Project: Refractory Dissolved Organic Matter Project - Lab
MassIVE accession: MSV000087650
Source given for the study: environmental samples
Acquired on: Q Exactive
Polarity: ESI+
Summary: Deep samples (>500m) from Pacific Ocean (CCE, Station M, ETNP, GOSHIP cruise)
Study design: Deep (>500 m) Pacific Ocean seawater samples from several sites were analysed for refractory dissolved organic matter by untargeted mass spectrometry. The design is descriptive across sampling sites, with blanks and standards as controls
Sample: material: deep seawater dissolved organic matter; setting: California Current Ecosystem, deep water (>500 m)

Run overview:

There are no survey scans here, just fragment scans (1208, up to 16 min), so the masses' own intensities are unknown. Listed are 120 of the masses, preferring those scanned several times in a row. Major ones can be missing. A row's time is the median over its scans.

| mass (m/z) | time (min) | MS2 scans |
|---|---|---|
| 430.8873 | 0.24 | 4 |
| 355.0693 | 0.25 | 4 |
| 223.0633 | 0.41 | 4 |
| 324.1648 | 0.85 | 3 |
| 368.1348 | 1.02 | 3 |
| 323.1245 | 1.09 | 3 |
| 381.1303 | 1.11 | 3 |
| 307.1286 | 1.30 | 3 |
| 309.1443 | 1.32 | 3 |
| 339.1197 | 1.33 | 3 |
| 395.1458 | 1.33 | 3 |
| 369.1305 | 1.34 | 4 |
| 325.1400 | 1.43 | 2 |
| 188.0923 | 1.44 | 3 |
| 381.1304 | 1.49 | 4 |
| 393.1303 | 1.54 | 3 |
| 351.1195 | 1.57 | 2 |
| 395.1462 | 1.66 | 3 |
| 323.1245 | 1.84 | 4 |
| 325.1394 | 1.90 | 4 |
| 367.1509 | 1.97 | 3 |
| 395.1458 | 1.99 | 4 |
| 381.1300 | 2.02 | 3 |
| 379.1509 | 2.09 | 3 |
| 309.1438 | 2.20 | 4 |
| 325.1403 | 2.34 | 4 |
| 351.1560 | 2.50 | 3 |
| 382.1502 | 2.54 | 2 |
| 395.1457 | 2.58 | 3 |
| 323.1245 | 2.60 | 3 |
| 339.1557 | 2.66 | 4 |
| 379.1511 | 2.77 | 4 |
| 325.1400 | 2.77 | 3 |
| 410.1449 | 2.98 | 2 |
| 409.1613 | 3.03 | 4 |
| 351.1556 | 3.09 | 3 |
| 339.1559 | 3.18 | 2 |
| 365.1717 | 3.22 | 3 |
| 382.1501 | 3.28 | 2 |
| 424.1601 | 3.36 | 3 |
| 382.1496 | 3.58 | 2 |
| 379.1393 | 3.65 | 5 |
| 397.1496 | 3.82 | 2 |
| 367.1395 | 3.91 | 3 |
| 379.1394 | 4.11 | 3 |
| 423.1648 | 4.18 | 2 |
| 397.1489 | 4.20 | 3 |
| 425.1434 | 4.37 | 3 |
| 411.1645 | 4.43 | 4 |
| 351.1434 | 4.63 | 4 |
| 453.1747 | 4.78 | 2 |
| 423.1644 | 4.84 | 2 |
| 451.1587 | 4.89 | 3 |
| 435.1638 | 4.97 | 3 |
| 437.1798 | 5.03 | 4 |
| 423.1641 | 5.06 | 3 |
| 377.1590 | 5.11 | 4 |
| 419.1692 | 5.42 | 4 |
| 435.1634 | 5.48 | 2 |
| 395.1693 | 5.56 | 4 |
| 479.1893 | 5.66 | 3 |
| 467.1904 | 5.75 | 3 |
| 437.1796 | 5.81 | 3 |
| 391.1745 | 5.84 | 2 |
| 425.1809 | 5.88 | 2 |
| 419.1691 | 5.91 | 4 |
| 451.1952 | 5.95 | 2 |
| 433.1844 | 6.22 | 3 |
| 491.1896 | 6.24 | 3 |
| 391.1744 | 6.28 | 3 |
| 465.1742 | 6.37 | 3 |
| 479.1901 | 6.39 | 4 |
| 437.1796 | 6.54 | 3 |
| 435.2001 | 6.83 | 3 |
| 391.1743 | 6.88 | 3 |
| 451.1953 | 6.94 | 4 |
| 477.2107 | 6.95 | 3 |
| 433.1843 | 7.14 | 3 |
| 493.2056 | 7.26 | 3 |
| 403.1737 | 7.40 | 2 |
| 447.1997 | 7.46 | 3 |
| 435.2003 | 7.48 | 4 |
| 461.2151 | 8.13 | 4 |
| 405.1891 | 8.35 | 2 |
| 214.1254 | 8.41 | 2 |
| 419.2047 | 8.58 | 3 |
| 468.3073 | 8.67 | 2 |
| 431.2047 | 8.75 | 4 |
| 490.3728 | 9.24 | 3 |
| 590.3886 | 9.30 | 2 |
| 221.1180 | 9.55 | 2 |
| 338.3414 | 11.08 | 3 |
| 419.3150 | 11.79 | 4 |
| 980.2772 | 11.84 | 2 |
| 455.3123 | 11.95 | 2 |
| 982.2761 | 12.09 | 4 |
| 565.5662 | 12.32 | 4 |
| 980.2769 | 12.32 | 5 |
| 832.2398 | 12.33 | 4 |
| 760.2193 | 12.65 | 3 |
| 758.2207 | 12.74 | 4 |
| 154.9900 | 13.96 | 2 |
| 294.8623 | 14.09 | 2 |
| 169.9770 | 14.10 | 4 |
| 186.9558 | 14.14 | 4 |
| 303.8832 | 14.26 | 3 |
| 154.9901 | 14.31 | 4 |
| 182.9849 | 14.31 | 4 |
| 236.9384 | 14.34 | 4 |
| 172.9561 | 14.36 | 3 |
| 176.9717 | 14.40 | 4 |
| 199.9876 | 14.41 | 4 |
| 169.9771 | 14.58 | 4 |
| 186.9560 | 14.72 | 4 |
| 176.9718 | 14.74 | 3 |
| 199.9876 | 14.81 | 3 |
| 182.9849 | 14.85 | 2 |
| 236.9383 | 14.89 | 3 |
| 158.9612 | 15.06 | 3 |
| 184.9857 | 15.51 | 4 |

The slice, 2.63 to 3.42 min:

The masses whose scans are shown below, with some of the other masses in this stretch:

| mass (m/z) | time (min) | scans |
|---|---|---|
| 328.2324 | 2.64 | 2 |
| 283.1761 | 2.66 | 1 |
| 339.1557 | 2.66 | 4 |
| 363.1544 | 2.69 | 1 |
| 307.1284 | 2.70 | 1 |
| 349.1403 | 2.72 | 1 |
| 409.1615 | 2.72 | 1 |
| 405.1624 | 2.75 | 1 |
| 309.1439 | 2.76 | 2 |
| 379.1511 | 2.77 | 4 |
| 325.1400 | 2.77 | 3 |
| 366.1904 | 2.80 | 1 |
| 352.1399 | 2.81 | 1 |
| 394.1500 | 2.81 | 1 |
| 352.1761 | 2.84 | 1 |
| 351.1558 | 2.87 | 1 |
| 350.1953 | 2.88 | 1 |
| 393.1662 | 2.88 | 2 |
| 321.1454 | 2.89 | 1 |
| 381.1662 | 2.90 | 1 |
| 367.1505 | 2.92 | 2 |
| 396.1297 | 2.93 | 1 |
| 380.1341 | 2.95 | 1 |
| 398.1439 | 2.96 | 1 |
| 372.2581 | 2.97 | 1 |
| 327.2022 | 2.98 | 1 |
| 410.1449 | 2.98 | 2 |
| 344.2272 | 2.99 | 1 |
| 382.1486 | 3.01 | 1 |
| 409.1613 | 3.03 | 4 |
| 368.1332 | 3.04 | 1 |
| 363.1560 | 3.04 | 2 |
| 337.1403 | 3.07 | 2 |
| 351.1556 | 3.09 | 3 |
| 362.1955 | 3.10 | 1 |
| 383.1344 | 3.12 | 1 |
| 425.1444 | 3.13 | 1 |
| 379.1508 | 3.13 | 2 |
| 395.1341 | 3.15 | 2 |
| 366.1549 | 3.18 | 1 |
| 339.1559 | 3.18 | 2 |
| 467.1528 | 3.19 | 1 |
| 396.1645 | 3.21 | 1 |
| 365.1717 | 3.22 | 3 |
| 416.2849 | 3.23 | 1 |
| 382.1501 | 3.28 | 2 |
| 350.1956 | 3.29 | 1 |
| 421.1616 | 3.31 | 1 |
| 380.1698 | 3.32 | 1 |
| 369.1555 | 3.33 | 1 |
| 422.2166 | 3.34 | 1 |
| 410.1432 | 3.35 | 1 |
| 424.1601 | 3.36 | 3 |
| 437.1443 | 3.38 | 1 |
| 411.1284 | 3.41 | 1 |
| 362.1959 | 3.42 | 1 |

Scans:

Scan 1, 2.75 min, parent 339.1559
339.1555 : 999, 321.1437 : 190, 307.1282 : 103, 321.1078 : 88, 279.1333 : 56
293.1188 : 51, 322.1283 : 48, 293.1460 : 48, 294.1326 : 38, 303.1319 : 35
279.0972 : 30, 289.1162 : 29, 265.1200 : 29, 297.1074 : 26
Ion formula C16H23N2O6+; adduct and structure open. Another ion of the same compound would help confirm this. Estimated probability 0.97.
Peaks: 279.0972: C13H15N2O5+; 279.1333: C14H19N2O4+; 289.1162: C15H17N2O4+; 294.1326: C15H20NO5+; 297.1074: C13H17N2O6+; 303.1319: C16H19N2O4+; 307.1282: C15H19N2O5+; 321.1437: C16H21N2O5+; 322.1283: C16H20NO6+; 339.1555: precursor

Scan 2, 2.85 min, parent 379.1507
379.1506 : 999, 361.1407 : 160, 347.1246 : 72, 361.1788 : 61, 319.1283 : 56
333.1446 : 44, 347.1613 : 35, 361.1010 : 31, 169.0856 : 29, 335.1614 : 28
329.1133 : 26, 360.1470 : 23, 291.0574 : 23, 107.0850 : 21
Ion C21H24NaO5+, likely [M+Na]+ of C21H24O5; structure open. A better scan would help confirm this. Estimated probability 0.73.
Peaks: 107.0850: C8H11+; 169.0856: C9H13O3+; 319.1283: C19H20NaO3+; 333.1446: C20H22NaO3+; 335.1614: C20H24NaO3+; 347.1246: C20H20NaO4+; 361.1407: C21H22NaO4+; 379.1506: precursor

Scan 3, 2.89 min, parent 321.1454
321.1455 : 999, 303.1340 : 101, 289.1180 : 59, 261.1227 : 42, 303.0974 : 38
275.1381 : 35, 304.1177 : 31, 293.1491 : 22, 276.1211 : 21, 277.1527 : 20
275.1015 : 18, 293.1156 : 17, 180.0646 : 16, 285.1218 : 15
Precursor loses NH3 to 304.1177, H2O to 303.1340, CH4O to 289.1180, C2H4O2 to 261.1227.

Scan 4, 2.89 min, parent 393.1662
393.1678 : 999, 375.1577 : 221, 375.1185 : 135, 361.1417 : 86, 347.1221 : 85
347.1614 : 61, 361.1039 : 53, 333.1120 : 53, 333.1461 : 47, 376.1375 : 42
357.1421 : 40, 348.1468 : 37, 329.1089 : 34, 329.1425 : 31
No confident match or formula.

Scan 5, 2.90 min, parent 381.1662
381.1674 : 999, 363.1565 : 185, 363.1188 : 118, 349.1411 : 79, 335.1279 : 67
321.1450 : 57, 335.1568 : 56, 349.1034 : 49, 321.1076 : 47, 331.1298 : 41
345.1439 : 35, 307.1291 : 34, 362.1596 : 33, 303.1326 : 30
Likely metal adduct ion. Estimated probability 0.62.

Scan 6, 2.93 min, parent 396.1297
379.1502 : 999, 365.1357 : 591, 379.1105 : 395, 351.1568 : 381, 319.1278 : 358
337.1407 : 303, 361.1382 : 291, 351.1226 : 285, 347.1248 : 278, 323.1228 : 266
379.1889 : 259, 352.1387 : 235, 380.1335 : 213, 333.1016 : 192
Precursor loses CO2 to 352.1387.

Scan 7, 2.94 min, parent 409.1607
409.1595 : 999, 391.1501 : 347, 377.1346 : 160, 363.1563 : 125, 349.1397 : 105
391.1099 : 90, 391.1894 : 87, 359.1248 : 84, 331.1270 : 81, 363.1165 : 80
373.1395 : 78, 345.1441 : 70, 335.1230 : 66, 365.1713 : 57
Tentative composition C22H26NaO6+. A better scan would help confirm this. Estimated probability 0.64.
Peaks: 335.1230: C19H20NaO4+; 345.1441: C21H22NaO3+; 349.1397: C20H22NaO4+; 363.1563: C21H24NaO4+; 365.1713: C21H26NaO4+; 377.1346: C21H22NaO5+; 391.1501: C22H24NaO5+; 409.1595: precursor

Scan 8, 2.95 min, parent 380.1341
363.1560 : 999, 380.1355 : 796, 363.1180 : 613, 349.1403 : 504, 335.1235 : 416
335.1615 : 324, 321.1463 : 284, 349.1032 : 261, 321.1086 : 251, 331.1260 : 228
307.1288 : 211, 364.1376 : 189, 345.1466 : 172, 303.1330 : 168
Likely metal adduct ion. Estimated probability 0.60.

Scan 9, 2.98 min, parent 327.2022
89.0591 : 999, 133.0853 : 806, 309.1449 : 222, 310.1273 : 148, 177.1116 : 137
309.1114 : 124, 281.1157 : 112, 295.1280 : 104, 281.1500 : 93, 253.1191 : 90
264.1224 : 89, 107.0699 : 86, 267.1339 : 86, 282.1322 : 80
Candidate ion formulas, none certain: C15H27N4O4+, score 0.17. Fragments with one fitting formula: 133.0853 C6H13O3+, 107.0699 C4H11O3+, 89.0591 C4H9O2+.

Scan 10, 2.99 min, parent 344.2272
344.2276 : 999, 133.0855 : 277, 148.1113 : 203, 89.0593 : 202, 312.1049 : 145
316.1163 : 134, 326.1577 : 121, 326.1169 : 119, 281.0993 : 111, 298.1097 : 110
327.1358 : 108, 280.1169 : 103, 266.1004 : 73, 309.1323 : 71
Tentative composition C14H34NO8+.

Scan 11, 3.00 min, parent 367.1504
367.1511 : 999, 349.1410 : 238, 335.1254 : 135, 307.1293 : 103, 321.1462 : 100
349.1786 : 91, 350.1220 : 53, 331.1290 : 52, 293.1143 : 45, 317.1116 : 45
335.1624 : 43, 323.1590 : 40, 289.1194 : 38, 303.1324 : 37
Tentative composition C20H24NaO5+. A better scan would help confirm this. Estimated probability 0.84.
Peaks: 289.1194: C18H18NaO2+; 293.1143: C17H18NaO3+; 307.1293: C18H20NaO3+; 335.1254: C19H20NaO4+; 349.1410: C20H22NaO4+; 367.1511: precursor

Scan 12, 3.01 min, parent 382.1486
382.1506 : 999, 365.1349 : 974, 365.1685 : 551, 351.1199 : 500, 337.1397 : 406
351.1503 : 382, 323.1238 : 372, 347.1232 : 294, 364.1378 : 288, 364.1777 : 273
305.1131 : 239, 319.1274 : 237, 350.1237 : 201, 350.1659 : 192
Likely metal adduct ion. Estimated probability 0.73.

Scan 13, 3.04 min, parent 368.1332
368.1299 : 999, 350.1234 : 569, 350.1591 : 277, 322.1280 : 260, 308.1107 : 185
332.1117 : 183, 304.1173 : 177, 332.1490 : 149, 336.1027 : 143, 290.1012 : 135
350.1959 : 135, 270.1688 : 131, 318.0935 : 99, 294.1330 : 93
Tentative composition C17H22NO8+. This spectrum alone may not be enough to confirm it. Estimated probability 0.54.
Peaks: 290.1012: C15H16NO5+; 294.1330: C15H20NO5+; 304.1173: C16H18NO5+; 308.1107: C15H18NO6+; 322.1280: C16H20NO6+; 332.1117: C17H18NO6+; 350.1234: C17H20NO7+; 368.1299: precursor

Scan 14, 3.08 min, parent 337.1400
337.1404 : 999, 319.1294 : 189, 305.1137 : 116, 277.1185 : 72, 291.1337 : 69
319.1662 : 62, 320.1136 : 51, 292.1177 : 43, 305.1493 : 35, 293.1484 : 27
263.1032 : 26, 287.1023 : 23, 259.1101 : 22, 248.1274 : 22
Precursor loses H2O to 319.1294, CH4O to 305.1137, CH2O2 to 291.1337, C2H4O2 to 277.1185.

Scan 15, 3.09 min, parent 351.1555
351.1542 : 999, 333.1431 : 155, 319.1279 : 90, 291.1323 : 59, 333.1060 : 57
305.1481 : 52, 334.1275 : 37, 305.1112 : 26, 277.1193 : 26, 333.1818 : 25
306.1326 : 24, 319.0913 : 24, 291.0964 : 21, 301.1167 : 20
Tentative composition C17H23N2O6+. Estimated probability 0.75.
Peaks: 291.0964: C14H15N2O5+; 291.1323: C15H19N2O4+; 301.1167: C16H17N2O4+; 305.1112: C15H17N2O5+; 305.1481: C16H21N2O4+; 306.1326: C16H20NO5+; 319.1279: C16H19N2O5+; 333.1431: C17H21N2O5+; 334.1275: C17H20NO6+; 351.1542: precursor

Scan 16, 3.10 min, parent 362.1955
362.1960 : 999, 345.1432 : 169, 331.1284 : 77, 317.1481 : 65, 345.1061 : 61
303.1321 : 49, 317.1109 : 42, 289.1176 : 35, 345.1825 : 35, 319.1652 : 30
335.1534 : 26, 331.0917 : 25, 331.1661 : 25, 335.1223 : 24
Tentative composition C20H28NO5+. Another ion of the same compound would help confirm this.

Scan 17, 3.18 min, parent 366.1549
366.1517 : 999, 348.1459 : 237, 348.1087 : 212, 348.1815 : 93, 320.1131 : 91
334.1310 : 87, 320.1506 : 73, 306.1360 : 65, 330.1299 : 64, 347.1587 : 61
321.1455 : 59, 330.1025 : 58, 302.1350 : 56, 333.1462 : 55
Tentative composition C19H20N5O3+. A better scan would help confirm this.

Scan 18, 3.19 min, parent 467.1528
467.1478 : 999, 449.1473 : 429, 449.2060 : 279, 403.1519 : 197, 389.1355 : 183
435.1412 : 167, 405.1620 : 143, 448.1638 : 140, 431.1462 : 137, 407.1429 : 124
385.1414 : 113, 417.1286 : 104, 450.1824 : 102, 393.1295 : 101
Not annotated.

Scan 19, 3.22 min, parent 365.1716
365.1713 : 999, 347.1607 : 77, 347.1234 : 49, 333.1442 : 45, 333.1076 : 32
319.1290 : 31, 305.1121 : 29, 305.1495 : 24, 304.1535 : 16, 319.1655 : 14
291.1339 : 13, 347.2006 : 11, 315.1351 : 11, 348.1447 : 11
Tentative composition C18H25N2O6+. A better scan would help confirm this.

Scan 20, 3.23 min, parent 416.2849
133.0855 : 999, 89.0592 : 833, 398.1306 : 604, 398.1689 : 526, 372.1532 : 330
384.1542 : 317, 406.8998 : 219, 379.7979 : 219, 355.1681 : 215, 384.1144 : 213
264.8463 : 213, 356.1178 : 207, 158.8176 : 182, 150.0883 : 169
Tentative composition C18H42NO9+.

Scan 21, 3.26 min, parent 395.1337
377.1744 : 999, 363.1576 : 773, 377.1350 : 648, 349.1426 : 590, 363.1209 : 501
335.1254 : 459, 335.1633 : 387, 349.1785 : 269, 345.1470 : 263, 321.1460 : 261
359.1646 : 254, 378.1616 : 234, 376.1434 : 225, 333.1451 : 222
Tentative composition C19H23O9+. A better scan would help confirm this.

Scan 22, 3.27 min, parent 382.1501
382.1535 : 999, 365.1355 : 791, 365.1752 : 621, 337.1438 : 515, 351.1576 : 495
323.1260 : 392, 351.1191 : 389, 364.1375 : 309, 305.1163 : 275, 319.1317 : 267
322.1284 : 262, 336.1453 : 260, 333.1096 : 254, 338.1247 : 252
Likely metal adduct ion. A better scan would help confirm this. Estimated probability 0.71.

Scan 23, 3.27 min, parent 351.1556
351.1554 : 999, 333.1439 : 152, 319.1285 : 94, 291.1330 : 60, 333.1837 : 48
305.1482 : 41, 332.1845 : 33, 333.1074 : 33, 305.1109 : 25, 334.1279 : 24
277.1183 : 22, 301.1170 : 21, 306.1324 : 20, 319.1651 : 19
Likely metal adduct ion. Estimated probability 0.54.

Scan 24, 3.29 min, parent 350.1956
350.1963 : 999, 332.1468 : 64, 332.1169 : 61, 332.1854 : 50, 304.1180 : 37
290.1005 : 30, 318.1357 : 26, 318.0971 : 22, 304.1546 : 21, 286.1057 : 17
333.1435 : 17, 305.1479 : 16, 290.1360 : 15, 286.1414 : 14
Precursor loses H2O to 332.1854.

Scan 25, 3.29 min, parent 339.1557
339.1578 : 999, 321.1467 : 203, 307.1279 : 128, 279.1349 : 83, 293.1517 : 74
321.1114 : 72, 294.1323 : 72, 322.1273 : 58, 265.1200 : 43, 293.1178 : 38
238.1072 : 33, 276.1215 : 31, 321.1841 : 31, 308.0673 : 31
Precursor loses NH3 to 322.1273, CH4O to 307.1279, C2H4O2 to 279.1349.

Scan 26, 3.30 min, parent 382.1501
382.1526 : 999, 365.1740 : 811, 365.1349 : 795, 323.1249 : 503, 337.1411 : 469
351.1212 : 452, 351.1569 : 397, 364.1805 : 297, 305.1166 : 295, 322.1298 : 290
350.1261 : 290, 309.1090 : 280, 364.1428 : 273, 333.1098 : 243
Likely metal adduct ion. A better scan would help confirm this. Estimated probability 0.71.

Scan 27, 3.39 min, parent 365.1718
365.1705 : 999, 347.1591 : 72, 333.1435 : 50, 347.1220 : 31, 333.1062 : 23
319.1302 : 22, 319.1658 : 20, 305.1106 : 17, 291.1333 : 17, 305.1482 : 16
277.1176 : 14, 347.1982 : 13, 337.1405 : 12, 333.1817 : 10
Tentative composition C18H25N2O6+. A better scan would help confirm this. Estimated probability 0.76.
Peaks: 277.1176: C14H17N2O4+; 291.1333: C15H19N2O4+; 305.1482: C16H21N2O4+; 333.1435: C17H21N2O5+; 347.1591: C18H23N2O5+; 365.1705: precursor

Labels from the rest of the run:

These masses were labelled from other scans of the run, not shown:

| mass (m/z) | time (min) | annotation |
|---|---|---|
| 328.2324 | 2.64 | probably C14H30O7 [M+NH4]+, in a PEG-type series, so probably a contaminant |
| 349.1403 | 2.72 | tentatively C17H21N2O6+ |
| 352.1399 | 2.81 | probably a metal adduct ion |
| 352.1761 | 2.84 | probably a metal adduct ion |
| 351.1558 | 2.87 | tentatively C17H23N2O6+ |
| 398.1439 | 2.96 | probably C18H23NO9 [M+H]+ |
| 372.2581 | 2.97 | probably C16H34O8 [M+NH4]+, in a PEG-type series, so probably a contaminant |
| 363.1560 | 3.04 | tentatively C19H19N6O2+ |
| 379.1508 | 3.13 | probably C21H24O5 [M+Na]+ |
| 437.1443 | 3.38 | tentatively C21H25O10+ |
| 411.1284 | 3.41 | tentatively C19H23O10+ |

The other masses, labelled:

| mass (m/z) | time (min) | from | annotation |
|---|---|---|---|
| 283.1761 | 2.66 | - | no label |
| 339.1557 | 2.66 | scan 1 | probably C16H23N2O6+ |
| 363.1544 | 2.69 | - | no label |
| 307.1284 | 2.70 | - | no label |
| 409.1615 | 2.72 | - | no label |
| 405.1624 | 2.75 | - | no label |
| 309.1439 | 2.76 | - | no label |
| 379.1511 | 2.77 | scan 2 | probably C21H24O5 [M+Na]+ |
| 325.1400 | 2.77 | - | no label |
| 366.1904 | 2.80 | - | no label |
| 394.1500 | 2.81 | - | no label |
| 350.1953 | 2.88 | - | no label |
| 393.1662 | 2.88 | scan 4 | no label |
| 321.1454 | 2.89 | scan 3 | no label |
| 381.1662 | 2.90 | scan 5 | probably a metal adduct ion |
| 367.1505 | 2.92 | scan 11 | tentatively C20H24NaO5+ |
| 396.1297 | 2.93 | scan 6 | no label |
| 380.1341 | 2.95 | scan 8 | probably a metal adduct ion |
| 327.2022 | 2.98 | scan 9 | no label |
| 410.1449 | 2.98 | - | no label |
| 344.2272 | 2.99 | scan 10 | tentatively C14H34NO8+ |
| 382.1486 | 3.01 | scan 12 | probably a metal adduct ion |
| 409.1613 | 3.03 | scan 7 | tentatively C22H26NaO6+ |
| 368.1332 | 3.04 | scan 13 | tentatively C17H22NO8+ |
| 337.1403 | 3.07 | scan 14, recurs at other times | no label (perhaps background, or a peak's tail) |
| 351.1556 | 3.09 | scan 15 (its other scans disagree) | tentatively C17H23N2O6+ |
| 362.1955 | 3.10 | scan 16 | tentatively C20H28NO5+ |
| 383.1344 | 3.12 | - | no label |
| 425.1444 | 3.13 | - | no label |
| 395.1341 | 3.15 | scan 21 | tentatively C19H23O9+ |
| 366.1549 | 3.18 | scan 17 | tentatively C19H20N5O3+ |
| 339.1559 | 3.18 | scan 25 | no label |
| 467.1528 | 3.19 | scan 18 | no label |
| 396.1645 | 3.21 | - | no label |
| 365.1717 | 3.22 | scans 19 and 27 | tentatively C18H25N2O6+ |
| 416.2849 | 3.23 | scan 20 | tentatively C18H42NO9+, in a PEG-type series, so probably a contaminant |
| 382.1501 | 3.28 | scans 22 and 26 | probably a metal adduct ion |
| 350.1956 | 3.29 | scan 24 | no label |
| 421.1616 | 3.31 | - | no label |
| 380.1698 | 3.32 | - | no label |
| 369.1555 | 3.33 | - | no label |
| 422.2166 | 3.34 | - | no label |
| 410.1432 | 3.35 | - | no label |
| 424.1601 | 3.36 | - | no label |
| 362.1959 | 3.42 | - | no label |